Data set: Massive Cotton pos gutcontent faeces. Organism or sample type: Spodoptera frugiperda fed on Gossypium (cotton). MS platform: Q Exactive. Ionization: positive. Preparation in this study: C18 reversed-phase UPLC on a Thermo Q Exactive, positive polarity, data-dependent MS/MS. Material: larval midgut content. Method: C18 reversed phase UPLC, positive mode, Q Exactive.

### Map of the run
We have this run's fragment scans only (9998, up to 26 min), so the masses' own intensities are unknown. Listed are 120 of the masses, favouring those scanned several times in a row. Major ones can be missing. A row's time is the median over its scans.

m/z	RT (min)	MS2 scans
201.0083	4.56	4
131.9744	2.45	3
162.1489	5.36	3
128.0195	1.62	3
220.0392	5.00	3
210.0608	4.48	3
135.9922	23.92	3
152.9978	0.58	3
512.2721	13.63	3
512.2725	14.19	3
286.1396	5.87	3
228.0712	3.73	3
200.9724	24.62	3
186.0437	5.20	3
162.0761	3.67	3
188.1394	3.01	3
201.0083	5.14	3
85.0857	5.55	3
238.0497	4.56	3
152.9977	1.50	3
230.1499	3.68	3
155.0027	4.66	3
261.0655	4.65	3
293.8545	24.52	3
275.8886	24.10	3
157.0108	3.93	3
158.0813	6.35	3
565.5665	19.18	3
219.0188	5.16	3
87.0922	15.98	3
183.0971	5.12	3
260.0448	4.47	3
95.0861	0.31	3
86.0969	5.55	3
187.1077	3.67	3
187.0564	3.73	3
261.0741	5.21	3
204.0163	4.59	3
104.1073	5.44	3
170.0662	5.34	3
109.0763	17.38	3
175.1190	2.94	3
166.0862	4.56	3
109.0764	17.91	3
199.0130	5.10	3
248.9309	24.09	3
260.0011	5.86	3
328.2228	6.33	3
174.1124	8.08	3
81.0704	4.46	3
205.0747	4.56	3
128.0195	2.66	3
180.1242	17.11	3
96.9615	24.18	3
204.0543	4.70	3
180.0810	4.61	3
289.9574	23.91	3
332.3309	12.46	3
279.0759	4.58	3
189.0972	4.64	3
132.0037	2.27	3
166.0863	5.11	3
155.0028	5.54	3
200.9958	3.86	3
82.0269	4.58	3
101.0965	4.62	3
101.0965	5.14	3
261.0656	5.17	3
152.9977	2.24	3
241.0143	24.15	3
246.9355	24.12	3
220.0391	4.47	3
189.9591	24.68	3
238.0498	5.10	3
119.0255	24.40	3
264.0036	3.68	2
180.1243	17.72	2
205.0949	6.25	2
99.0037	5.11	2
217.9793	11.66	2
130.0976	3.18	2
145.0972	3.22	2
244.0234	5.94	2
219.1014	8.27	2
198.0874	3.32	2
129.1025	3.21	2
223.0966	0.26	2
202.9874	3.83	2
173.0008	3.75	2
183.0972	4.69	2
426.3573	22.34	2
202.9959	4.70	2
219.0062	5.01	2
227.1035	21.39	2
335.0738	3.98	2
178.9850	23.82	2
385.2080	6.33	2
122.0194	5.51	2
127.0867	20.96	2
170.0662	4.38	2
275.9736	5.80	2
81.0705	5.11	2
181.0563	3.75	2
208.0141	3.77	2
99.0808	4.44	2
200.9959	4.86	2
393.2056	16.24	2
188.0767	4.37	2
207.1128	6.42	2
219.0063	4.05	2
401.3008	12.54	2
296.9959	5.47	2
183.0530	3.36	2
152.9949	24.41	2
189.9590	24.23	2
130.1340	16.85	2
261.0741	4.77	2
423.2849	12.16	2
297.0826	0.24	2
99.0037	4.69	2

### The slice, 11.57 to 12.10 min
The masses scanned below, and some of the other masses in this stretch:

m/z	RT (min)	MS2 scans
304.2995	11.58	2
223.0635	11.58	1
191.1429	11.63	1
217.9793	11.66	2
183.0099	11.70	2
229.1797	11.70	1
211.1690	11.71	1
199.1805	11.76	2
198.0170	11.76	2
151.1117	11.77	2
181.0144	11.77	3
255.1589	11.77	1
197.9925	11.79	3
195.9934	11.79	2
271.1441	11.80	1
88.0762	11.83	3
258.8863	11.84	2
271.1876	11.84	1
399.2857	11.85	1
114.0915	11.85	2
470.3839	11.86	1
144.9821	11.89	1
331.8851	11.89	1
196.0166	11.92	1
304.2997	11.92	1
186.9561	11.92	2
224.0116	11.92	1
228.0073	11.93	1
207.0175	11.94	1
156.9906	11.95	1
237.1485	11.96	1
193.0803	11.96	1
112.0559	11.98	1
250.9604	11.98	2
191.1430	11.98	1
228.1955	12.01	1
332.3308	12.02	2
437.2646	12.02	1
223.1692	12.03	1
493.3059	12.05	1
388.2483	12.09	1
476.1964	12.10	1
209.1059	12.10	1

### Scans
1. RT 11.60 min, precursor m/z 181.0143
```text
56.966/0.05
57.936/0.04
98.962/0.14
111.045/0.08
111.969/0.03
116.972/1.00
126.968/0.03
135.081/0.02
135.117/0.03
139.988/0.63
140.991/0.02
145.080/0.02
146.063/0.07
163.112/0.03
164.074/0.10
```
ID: Likely inorganic or metal-containing ion. Confidence 0.80.

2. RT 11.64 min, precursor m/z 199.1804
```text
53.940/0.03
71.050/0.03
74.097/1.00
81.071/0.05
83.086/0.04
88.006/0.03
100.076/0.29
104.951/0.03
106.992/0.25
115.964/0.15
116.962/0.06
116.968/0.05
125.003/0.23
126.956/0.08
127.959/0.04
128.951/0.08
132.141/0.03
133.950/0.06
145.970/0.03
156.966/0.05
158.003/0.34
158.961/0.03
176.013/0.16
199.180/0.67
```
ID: Tentative composition C11H23N2O+. Confidence 0.62.
Fragment ions:
  199.180 precursor
  100.076 C5H10NO+ (loss of C6H13N)
  83.086 C6H11+
  81.071 C6H9+
  74.097 C4H12N+
Structure candidates for C11H22N2O [M+H]+, most likely first:
  3-cyclohexyl-1,1-diethylurea, CCN(CC)C(=O)NC1CCCCC1: 0.38
  not listed: 0.62

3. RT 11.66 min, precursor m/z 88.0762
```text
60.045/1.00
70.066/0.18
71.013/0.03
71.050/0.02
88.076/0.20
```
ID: Ion C4H10NO+, likely [M+H]+ of C4H9NO; structure open. Confidence 0.78.
Fragment ions:
  88.076 precursor
  70.066 C4H8N+ (loss of H2O)
  60.045 C2H6NO+ (loss of C2H4)
Structure candidates for C4H9NO [M+H]+, most likely first:
  N-ethylacetamide, CCNC(C)=O: 0.32
  Butyramide, CCCC(N)=O: 0.08
  not listed: 0.60

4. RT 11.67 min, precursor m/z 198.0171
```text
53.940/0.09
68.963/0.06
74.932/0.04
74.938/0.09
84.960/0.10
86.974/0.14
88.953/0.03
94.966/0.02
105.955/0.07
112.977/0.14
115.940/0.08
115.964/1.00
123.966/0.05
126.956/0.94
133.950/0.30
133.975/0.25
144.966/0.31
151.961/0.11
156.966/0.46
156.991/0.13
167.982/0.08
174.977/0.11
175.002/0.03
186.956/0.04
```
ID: Likely inorganic or metal-containing ion. Confidence 0.80.

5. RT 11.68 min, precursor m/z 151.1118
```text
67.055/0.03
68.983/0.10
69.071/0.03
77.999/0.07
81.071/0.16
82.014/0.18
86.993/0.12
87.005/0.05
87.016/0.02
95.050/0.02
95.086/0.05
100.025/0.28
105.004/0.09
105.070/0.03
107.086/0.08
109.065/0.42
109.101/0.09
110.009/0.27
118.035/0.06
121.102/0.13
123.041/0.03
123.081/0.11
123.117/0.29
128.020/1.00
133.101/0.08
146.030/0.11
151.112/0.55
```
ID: Ion C10H15O+, likely [M+H]+ of C10H14O; structure open. Some main peaks are unassigned, so the spectrum may be mixed.

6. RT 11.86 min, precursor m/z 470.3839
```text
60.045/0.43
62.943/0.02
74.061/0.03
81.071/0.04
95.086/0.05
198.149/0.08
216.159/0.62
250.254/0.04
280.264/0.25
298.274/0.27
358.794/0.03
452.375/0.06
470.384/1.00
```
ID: A weak lead: Cer 27:2;O4, C27H51NO5, [M+H]+. Confidence 0.50.
Fragment ions:
  470.384 precursor
  452.375 C27H50NO4+ (loss of H2O)
  298.274 C18H36NO2+
  280.264 C18H34NO+
  250.254 C17H32N+
  216.159 C11H22NO3+
  198.149 C11H20NO2+
  95.086 C7H11+
  81.071 C6H9+
  74.061 C3H8NO+
  60.045 C2H6NO+

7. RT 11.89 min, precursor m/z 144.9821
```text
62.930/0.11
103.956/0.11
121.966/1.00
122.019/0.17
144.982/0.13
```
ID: Likely inorganic or metal-containing ion. Confidence 0.80.

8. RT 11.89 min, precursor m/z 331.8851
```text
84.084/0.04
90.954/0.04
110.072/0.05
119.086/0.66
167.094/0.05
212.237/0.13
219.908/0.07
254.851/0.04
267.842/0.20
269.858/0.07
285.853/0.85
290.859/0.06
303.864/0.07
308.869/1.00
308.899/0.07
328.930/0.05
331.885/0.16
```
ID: Likely inorganic or metal-containing ion. This scan alone may not settle the call. Confidence 0.78.

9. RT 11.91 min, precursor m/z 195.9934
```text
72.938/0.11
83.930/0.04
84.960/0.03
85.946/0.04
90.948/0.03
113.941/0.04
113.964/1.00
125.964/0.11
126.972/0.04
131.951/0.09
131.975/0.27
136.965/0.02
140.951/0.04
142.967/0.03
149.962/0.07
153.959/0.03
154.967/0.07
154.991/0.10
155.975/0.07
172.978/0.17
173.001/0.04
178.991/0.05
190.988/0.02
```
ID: Likely inorganic or metal-containing ion. Confidence 0.80.

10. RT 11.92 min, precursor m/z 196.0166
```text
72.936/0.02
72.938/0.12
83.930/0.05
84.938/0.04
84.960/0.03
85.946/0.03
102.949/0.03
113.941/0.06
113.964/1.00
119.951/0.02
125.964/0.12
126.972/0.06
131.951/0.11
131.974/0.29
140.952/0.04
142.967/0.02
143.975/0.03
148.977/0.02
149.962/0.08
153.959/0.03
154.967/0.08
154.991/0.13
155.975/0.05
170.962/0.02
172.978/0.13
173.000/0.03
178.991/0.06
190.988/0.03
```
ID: Likely inorganic or metal-containing ion. Confidence 0.80.

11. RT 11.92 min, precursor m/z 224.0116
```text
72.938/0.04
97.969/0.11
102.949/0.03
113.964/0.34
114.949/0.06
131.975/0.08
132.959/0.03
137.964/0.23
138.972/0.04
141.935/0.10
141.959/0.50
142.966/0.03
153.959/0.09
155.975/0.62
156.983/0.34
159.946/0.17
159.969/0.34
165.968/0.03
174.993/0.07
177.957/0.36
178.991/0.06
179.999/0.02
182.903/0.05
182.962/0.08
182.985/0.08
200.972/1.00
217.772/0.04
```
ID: Likely inorganic or metal-containing ion. Confidence 0.80.

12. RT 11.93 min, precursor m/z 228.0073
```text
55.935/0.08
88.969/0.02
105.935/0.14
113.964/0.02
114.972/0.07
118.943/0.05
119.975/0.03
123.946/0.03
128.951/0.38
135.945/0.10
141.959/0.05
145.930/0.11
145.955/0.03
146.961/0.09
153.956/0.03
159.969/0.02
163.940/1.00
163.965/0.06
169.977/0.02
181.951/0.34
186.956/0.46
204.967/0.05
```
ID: Likely inorganic or metal-containing ion. Confidence 0.80.

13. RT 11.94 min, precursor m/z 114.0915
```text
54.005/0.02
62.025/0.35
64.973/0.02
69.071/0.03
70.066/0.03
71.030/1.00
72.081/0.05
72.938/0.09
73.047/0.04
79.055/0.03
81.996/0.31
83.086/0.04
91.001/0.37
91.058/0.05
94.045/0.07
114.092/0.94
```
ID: Tentative composition C6H12NO+. The call may need more than this one scan. Some main peaks are unassigned, so the spectrum may be mixed.

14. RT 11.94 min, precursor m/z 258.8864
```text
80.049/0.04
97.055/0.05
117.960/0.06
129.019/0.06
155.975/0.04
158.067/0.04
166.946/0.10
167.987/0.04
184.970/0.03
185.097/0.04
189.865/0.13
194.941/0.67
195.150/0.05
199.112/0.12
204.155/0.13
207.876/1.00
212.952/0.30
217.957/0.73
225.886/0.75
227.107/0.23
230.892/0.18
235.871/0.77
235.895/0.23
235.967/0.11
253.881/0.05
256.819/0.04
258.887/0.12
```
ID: Likely inorganic or metal-containing ion. Confidence 0.80.

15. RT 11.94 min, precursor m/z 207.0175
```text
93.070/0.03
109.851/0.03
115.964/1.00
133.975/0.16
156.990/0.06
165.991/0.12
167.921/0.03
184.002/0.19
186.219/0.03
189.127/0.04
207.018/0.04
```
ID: Likely inorganic or metal-containing ion. Confidence 0.80.

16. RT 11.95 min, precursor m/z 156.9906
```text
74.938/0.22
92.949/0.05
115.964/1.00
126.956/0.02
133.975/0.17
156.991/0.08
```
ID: Likely inorganic or metal-containing ion. Confidence 0.80.

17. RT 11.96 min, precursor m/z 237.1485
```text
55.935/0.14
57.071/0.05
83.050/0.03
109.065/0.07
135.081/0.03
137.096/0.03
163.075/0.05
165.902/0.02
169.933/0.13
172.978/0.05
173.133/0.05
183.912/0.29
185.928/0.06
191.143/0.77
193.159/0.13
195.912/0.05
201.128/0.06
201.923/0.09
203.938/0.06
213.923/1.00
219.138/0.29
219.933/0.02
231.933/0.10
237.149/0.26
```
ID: Ion formula C14H21O3+; adduct and structure open. This scan alone may not settle the call.

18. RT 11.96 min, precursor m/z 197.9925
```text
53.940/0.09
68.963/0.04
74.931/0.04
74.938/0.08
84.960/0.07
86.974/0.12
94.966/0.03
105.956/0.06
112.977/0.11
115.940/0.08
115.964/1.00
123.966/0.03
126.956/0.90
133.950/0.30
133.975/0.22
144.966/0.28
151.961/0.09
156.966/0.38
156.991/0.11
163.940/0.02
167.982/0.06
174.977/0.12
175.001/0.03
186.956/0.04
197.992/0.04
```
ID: Likely inorganic or metal-containing ion. Confidence 0.80.

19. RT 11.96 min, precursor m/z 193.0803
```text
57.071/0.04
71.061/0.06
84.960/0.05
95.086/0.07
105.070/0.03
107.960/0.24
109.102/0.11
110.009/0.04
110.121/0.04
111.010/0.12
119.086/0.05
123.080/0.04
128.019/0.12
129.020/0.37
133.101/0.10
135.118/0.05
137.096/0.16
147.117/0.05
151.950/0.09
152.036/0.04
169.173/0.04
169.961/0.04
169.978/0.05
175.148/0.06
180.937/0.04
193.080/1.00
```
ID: Fragments with one fitting formula: 133.101 C10H13+, 119.086 C9H11+, 105.070 C8H9+.

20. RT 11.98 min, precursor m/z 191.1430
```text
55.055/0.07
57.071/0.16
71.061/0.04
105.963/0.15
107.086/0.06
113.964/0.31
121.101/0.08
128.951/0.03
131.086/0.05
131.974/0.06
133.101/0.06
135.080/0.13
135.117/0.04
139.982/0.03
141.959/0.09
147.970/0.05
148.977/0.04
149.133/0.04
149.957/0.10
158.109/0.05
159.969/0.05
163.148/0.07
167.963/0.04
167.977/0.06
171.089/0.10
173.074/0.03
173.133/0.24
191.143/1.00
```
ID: Tentative composition C13H19O+.

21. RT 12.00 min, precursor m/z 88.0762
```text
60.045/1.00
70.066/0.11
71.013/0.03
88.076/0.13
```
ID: Ion C4H10NO+, likely [M+H]+ of C4H9NO; structure open. Confidence 0.78.
Fragment ions:
  88.076 precursor
  70.066 C4H8N+ (loss of H2O)
  60.045 C2H6NO+ (loss of C2H4)
Structure candidates for C4H9NO [M+H]+, most likely first:
  N-ethylacetamide, CCNC(C)=O: 0.32
  Butyramide, CCCC(N)=O: 0.08
  not listed: 0.60

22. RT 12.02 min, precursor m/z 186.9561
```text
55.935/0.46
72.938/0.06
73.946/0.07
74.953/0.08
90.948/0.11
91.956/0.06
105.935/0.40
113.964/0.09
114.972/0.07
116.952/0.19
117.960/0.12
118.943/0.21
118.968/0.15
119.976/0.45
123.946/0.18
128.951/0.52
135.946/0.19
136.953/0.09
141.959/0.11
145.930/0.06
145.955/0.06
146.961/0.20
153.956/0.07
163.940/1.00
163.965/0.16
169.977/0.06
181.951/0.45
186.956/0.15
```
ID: Likely inorganic or metal-containing ion. Confidence 0.80.

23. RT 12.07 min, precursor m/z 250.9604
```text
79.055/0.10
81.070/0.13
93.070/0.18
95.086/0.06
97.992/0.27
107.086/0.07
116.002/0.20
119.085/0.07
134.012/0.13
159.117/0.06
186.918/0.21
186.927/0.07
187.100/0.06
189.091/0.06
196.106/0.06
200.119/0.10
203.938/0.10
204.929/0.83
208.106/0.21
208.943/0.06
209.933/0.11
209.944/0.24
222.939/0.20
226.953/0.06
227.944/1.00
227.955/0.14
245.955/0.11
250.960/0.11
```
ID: Likely inorganic or metal-containing ion. Confidence 0.80.

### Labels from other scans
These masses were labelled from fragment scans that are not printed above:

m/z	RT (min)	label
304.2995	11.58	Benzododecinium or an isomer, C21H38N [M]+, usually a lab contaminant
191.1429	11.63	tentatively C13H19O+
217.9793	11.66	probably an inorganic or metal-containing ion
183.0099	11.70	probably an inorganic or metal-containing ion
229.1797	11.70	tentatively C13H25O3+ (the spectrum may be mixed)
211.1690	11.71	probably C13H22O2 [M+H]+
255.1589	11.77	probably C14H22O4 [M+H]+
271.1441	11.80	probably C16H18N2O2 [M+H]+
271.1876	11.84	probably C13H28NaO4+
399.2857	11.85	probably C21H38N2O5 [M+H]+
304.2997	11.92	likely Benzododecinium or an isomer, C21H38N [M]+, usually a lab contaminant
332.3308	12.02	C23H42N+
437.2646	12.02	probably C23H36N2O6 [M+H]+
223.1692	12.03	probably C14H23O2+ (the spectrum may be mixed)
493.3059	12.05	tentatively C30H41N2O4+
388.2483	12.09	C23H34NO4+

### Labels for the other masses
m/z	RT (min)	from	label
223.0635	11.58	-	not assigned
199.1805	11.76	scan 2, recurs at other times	tentatively C11H23N2O+ (perhaps background, or a peak's tail)
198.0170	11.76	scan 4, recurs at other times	probably an inorganic or metal-containing ion (perhaps background, or a peak's tail)
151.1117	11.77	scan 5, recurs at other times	probably C10H14O [M+H]+ (the spectrum may be mixed) (perhaps background, or a peak's tail)
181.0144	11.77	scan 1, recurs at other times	probably an inorganic or metal-containing ion (perhaps background, or a peak's tail)
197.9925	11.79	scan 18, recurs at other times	probably an inorganic or metal-containing ion (perhaps background, or a peak's tail)
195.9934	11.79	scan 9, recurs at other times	probably an inorganic or metal-containing ion (perhaps background, or a peak's tail)
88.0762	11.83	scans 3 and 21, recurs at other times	probably C4H9NO [M+H]+ (perhaps background, or a peak's tail)
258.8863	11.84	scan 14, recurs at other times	probably an inorganic or metal-containing ion (perhaps background, or a peak's tail)
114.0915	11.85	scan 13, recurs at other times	tentatively C6H12NO+ (the spectrum may be mixed) (perhaps background, or a peak's tail)
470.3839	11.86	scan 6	tentatively Cer 27:2;O4, C27H51NO5 [M+H]+
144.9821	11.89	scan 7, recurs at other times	probably an inorganic or metal-containing ion (perhaps background, or a peak's tail)
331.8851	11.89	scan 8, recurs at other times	probably an inorganic or metal-containing ion (perhaps background, or a peak's tail)
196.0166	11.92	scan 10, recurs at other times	probably an inorganic or metal-containing ion (perhaps background, or a peak's tail)
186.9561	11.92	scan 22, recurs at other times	probably an inorganic or metal-containing ion (perhaps background, or a peak's tail)
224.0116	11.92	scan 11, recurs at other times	probably an inorganic or metal-containing ion (perhaps background, or a peak's tail)
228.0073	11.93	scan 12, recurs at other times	probably an inorganic or metal-containing ion (perhaps background, or a peak's tail)
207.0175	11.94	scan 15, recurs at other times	probably an inorganic or metal-containing ion (perhaps background, or a peak's tail)
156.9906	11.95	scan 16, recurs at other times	probably an inorganic or metal-containing ion (perhaps background, or a peak's tail)
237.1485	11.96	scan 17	probably C14H21O3+
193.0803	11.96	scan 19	not assigned
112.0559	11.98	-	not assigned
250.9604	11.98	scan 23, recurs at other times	probably an inorganic or metal-containing ion (perhaps background, or a peak's tail)
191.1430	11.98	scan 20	tentatively C13H19O+
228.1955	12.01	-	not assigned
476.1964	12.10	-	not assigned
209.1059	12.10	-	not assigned